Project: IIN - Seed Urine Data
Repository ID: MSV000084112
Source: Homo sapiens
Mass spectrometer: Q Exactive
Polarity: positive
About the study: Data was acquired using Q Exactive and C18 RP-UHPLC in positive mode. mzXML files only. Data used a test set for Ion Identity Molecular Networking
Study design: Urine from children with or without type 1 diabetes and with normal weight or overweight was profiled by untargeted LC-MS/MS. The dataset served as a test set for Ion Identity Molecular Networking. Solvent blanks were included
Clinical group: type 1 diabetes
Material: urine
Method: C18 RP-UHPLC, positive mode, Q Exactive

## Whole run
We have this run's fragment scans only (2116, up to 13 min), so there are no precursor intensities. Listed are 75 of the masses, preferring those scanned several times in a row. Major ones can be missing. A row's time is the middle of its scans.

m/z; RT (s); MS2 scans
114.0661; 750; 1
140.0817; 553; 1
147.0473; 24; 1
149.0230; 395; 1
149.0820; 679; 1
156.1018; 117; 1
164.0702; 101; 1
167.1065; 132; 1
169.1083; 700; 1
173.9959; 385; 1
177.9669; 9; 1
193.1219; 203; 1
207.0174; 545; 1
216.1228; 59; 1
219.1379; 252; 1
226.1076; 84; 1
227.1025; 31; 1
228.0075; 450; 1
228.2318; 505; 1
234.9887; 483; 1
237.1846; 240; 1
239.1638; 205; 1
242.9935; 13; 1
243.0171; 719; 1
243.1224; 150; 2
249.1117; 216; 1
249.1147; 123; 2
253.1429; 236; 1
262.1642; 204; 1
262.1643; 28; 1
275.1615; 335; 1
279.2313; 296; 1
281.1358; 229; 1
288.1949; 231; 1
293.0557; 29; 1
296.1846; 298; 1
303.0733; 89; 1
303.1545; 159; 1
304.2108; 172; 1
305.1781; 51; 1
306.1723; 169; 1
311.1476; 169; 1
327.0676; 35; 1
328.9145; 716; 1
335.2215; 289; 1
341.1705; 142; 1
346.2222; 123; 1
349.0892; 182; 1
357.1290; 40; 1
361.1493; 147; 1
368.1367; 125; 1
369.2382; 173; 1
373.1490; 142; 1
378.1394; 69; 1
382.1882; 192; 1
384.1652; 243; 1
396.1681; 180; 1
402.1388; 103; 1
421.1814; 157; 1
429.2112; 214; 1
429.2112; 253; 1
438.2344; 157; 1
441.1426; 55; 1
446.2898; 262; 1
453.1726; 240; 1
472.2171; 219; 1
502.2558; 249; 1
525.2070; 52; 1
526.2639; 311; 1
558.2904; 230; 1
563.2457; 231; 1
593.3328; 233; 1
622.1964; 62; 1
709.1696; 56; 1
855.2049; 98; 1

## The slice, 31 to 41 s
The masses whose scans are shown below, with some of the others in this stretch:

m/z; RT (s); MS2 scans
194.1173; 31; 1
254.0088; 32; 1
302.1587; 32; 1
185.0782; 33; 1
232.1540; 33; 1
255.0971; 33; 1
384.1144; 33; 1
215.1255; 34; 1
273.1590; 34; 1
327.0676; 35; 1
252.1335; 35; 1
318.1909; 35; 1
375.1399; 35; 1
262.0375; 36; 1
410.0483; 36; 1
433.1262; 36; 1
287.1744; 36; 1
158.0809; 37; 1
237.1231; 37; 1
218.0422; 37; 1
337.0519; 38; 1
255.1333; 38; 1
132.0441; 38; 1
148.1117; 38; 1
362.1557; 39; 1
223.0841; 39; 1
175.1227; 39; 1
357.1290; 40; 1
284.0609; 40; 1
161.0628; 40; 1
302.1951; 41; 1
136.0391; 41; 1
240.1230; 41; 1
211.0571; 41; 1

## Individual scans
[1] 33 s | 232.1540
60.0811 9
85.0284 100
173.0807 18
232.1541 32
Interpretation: Level 3: CAR 4:0 | C11H21NO4 | [M+H]+. The spectrum gives chain length, not branching or attachment site.
Annotated peaks:
  232.1541 precursor
  173.0807 C8H13O4+
  85.0284 C4H5O2+
  60.0811 C3H10N+

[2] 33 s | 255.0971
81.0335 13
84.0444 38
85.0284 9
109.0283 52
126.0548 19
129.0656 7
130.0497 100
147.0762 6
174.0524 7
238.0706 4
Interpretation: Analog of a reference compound (CC=CC=CC(=O)NC(CCC(N)=O)C(=O)O); mass difference +13.9793, +O -H2. 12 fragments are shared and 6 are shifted. Likely C11H14N2O5, observed as [M+H]+. Most simply CH2 oxidized to a carbonyl, position undetermined. The formula is firmer than the structure.
Annotated peaks:
  238.0706 C11H12NO5+
  147.0762 C5H11N2O3+
  130.0497 C5H8NO3+
  129.0656 C5H9N2O2+
  126.0548 C6H8NO2+
  109.0283 C6H5O2+
  85.0284 C4H5O2+
  84.0444 C4H6NO+
  81.0335 C5H5O+

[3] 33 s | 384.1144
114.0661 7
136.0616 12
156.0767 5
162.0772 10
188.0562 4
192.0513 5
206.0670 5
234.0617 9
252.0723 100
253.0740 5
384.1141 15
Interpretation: Putatively S-N6-succinyladenosine (C14H17N5O8, [M+H]+): O1C(CO)C(O)C(O)C1n1cnc2c(NC(CC(=O)O)C(=O)O)ncnc21. Compound class: Nucleosides, nucleotides, and analogues > Purine nucleosides.
Annotated peaks:
  384.1141 precursor
  252.0723 C9H10N5O4+ (*n1cnc2c(NC(CC(=O)O)C(=O)O)ncnc21)
  206.0670 C8H8N5O2+
  192.0513 C7H6N5O2+
  162.0772 C7H8N5+
  136.0616 C5H6N5+ protonated adenine

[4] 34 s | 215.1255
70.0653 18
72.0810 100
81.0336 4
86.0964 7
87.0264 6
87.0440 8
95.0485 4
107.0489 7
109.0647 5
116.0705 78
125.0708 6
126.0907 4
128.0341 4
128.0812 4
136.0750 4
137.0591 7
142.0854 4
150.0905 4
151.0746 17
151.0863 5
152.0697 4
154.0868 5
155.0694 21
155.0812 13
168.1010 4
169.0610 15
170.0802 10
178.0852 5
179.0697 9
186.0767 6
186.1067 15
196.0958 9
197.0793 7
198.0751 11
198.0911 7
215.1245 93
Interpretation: Fragments with one fitting formula: 154.0868 C8H12NO2+, 86.0964 C5H12N+, 72.0810 C4H10N+, 70.0653 C4H8N+. Often a marker: 70.0653 (proline immonium); isomers are possible. No confident formula. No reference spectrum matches.

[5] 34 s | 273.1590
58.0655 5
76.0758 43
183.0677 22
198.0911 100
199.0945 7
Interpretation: Best formula C16H20N2O2 as [M+H]+; not identified further.
Annotated peaks:
  198.0911 C13H12NO+
  183.0677 C12H9NO+•
  76.0758 C3H10NO+
  58.0655 C3H8N+

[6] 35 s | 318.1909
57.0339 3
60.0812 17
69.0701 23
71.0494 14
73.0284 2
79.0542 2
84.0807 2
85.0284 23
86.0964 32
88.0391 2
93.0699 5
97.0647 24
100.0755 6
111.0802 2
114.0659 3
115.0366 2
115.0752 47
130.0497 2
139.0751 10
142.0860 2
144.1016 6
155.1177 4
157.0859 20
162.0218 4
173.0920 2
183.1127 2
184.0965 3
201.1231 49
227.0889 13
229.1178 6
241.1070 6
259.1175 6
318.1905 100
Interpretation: Fragments are those of a acylcarnitine. Mass fits CAR 8:1;O2, C15H27NO6, as [M+H]+.
Annotated peaks:
  318.1905 precursor
  259.1175 C12H19O6+
  241.1070 C12H17O5+
  184.0965 C9H14NO3+
  157.0859 C8H13O3+
  144.1016 C7H14NO2+
  142.0860 C7H12NO2+
  139.0751 C8H11O2+
  130.0497 C5H8NO3+
  115.0752 C6H11O2+
  111.0802 C7H11O+
  100.0755 C5H10NO+
  97.0647 C6H9O+
  93.0699 C7H9+
  88.0391 C3H6NO2+
  86.0964 C5H12N+
  85.0284 C4H5O2+
  84.0807 C5H10N+
  79.0542 C6H7+
  73.0284 C3H5O2+
  71.0494 C4H7O+
  69.0701 C5H9+
  60.0812 C3H10N+
  57.0339 C3H5O+

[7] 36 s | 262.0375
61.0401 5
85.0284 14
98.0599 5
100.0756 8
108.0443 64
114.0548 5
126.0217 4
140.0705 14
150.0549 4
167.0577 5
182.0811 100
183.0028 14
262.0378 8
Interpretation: Likely formula C9H11NO6S ([M+H]+, ion C9H12NO6S+). Confidence 0.96. Class: Organic sulfuric acids and derivatives.
Annotated peaks:
  262.0378 precursor
  182.0811 C9H12NO3+
  150.0549 C8H8NO2+
  140.0705 C7H10NO2+
  126.0217 C2H8NO3S+
  114.0548 C5H8NO2+
  108.0443 C6H6NO+
  100.0756 C5H10NO+
  98.0599 C5H8NO+
  85.0284 C4H5O2+
Candidates for C9H11NO6S [M+H]+, with the chance of each:
  (4-acetamido-2-methoxyphenyl) hydrogen sulfate, COc1cc(NC(C)=O)ccc1OS(=O)(=O)O (0.44)
  COc1ccc(NC(C)=O)cc1OS(=O)(=O)O (in silico) (0.08)
  none of these (0.48)

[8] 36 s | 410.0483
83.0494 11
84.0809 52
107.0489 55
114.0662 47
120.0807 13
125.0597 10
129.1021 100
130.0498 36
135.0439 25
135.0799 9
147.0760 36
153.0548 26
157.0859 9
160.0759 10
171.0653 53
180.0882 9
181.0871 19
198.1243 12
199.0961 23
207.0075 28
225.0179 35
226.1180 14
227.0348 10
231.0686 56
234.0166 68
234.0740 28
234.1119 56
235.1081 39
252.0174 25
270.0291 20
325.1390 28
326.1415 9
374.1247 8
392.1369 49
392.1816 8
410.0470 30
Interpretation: Precursor loses C6H8O6 to 234.0166. Fragments with one fitting formula: 157.0859 C8H13O3+, 153.0548 C8H9O3+, 147.0760 C5H11N2O3+, 130.0498 C5H8NO3+, 129.1021 C6H13N2O+, 125.0597 C7H9O2+, 120.0807 C8H10N+, 114.0662 C4H8N3O+, 84.0809 C5H10N+, 83.0494 C5H7O+. Often a marker: 84.0809 (lysine or pipecolate immonium); isomers are possible. No confident formula. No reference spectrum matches.

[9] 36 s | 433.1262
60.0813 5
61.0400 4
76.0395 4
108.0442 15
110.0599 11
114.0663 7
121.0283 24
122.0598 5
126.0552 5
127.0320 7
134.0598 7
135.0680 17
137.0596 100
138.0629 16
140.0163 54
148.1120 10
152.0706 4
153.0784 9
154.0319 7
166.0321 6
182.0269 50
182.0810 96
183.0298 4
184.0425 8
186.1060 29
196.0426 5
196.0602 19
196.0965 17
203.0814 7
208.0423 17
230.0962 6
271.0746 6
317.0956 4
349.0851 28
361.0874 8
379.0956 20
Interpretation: Precursor loses 3 H2O to 379.0956. Fragments with one fitting formula: 148.1120 C10H14N+, 110.0599 C6H8NO+, 108.0442 C6H6NO+. Ranked ion formulas (unconfirmed): C17H25N2O9S+ 0.17. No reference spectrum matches.

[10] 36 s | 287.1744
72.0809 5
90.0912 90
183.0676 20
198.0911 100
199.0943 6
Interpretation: Likely formula C17H22N2O2 ([M+H]+, ion C17H23N2O2+). Confidence 0.94.
Annotated peaks:
  198.0911 C13H12NO+
  183.0676 C12H9NO+•
  90.0912 C4H12NO+
  72.0809 C4H10N+
Candidates for C17H22N2O2 [M+H]+, with the chance of each:
  4-[1-[2-(dimethylamino)ethoxy]-1-pyridin-2-ylethyl]phenol, CN(C)CCOC(C)(c1ccc(O)cc1)c1ccccn1 (0.09)
  CN(C)CCOC(C)(c1cccc(O)c1)c1ccccn1 (in silico) (0.04)
  none of these (0.87)

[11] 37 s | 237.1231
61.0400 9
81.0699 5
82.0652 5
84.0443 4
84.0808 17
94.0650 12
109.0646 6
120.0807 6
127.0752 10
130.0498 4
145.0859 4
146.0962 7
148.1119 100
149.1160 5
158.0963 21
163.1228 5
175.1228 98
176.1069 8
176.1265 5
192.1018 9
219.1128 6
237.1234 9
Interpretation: Ion formula C12H17N2O3+; adduct and structure open. Confidence 1.00.
Annotated peaks:
  237.1234 precursor
  219.1128 C12H15N2O2+
  192.1018 C11H14NO2+
  176.1069 C11H14NO+
  175.1228 C11H15N2+
  163.1228 C10H15N2+
  158.0963 C11H12N+
  148.1119 C10H14N+
  146.0962 C10H12N+
  145.0859 C7H13O3+
  130.0498 C5H8NO3+
  127.0752 C7H11O2+
  120.0807 C8H10N+
  109.0646 C7H9O+
  94.0650 C6H8N+
  84.0808 C5H10N+
  84.0443 C4H6NO+
  82.0652 C5H8N+
  81.0699 C6H9+
Candidates for C12H18N2O4 [M+H-H2O]+, with the chance of each:
  pyrraline, NC(CCCCn1c(C=O)ccc1CO)C(=O)O (0.25)
  none of these (0.75)

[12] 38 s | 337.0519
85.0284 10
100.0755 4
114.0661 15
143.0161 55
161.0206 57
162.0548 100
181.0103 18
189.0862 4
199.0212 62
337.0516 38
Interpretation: Precursor loses C6H8O6 to 161.0206. Fragments with one fitting formula: 114.0661 C4H8N3O+, 85.0284 C4H5O2+. Ranked ion formulas (unconfirmed): C11H17N2O6S2+ 0.25. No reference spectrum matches.

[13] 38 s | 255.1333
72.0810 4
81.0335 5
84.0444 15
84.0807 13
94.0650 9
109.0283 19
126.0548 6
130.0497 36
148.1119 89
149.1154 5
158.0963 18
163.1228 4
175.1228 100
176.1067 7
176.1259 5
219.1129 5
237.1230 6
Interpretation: Likely formula C12H18N2O4 ([M+H]+, ion C12H19N2O4+). Confidence 0.96. Class: Carboxylic acids and derivatives.
Annotated peaks:
  237.1230 C12H17N2O3+
  219.1129 C12H15N2O2+
  176.1067 C11H14NO+
  175.1228 C11H15N2+
  163.1228 C10H15N2+
  158.0963 C11H12N+
  148.1119 C10H14N+
  130.0497 C5H8NO3+
  126.0548 C6H8NO2+
  109.0283 C6H5O2+
  94.0650 C6H8N+
  84.0807 C5H10N+
  84.0444 C4H6NO+
  81.0335 C5H5O+
  72.0810 C4H10N+
Candidates for C12H18N2O4 [M+H]+, with the chance of each:
  pyrraline, NC(CCCCn1c(C=O)ccc1CO)C(=O)O (0.21)
  CCC=CC=CC(=O)NC(CCC(N)=O)C(=O)O (in silico) (0.03)
  none of these (0.76)

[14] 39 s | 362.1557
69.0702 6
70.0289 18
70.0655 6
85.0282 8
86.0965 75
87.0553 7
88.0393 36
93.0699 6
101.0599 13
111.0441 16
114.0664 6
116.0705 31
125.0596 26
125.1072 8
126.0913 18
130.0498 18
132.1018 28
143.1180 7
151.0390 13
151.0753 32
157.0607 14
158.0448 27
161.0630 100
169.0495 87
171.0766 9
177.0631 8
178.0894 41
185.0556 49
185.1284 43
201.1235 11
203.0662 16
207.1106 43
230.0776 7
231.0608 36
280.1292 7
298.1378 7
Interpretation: Comes out with scan 6, and the two masses fit one molecule, C15H27NO6, as [M+H]+ there and [M+2Na-H]+ here. Going by this scan only: Likely formula C14H23N3O8 ([M+H]+, ion C14H24N3O8+). Confidence 0.94. Class: Polypeptides.
Annotated peaks:
  280.1292 C13H18N3O4+
  231.0608 C8H11N2O6+
  230.0776 C8H12N3O5+
  203.0662 C7H11N2O5+
  201.1235 C9H17N2O3+
  185.1284 C9H17N2O2+
  185.0556 C7H9N2O4+
  171.0766 C7H11N2O3+
  169.0495 C8H9O4+
  158.0448 C6H8NO4+
  157.0607 C6H9N2O3+
  151.0753 C9H11O2+
  151.0390 C8H7O3+
  143.1180 C7H15N2O+
  132.1018 C6H14NO2+
  130.0498 C5H8NO3+
  126.0913 C7H12NO+
  125.1072 C7H13N2+
  125.0596 C7H9O2+
  116.0705 C5H10NO2+
  114.0664 C4H8N3O+
  111.0441 C6H7O2+
  101.0599 C5H9O2+
  93.0699 C7H9+
  88.0393 C3H6NO2+
  87.0553 C3H7N2O+
  86.0965 C5H12N+
  85.0282 C4H5O2+
  70.0655 C4H8N+
  70.0289 C3H4NO+
  69.0702 C5H9+
Candidates for C14H23N3O8 [M+H]+, with the chance of each:
  Asp-Asp-Ile, CCC(C)C(NC(=O)C(CC(=O)O)NC(=O)C(N)CC(=O)O)C(=O)O (0.13)
  Asp-Asp-Leu, CC(C)CC(NC(=O)C(CC(=O)O)NC(=O)C(N)CC(=O)O)C(=O)O (0.11)
  none of these (0.76)

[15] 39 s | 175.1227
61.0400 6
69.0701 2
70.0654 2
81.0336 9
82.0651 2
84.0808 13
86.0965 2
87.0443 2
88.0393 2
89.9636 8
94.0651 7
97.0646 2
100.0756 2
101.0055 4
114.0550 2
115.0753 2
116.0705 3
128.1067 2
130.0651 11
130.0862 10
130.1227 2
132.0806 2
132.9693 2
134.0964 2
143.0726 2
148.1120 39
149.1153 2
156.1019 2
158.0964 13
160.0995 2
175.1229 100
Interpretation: Ion formula C11H15N2+; adduct and structure open. May be an in-source fragment. Confidence 1.00.
Annotated peaks:
  175.1229 precursor
  158.0964 C11H12N+
  148.1120 C10H14N+
  134.0964 C9H12N+
  132.0806 C9H10N+
  130.0651 C9H8N+
  94.0651 C6H8N+
  86.0965 C5H12N+
  84.0808 C5H10N+
  82.0651 C5H8N+
  70.0654 C4H8N+
  69.0701 C5H9+

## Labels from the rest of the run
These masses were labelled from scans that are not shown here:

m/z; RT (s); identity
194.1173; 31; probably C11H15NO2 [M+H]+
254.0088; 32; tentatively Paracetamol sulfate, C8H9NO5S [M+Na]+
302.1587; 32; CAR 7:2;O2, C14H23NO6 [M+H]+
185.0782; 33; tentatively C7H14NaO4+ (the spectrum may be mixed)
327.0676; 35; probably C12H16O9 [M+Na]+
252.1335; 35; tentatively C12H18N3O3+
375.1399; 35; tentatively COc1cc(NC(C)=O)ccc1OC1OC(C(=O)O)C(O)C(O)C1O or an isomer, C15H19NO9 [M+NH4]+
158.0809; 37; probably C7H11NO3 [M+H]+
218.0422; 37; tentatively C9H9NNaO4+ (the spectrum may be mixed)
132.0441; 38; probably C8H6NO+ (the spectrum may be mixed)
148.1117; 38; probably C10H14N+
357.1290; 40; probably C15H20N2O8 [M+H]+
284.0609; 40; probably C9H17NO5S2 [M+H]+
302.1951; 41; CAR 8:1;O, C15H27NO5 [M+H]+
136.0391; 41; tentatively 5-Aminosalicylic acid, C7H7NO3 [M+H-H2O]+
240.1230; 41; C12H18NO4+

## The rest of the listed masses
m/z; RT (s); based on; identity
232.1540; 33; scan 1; CAR 4:0, C11H21NO4 [M+H]+
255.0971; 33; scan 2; probably C11H14N2O5 [M+H]+
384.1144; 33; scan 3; putatively S-N6-succinyladenosine, C14H17N5O8 [M+H]+
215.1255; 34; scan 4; unassigned
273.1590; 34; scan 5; probably C16H20N2O2 [M+H]+
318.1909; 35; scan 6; CAR 8:1;O2, C15H27NO6 [M+H]+
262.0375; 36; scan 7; probably C9H11NO6S [M+H]+
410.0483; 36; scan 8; unassigned
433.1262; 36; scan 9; unassigned
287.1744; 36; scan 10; probably C17H22N2O2 [M+H]+
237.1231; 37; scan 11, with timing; probably [M+H-H2O]+ of the molecule that gives 255.1333 (C12H18N2O4)
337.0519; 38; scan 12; unassigned
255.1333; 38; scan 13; probably C12H18N2O4 [M+H]+
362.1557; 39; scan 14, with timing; probably C14H23N3O8 [M+H]+, though it may just be [M+2Na-H]+ of the molecule that gives 318.1909 (CAR 8:1;O2)
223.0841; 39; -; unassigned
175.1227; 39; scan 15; C11H15N2+
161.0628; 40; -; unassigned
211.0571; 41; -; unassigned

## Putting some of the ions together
- At 38 s, 2 masses probably come from one molecule, C12H18N2O4: 255.1333 [M+H]+ and 237.1231 [M+H-H2O]+.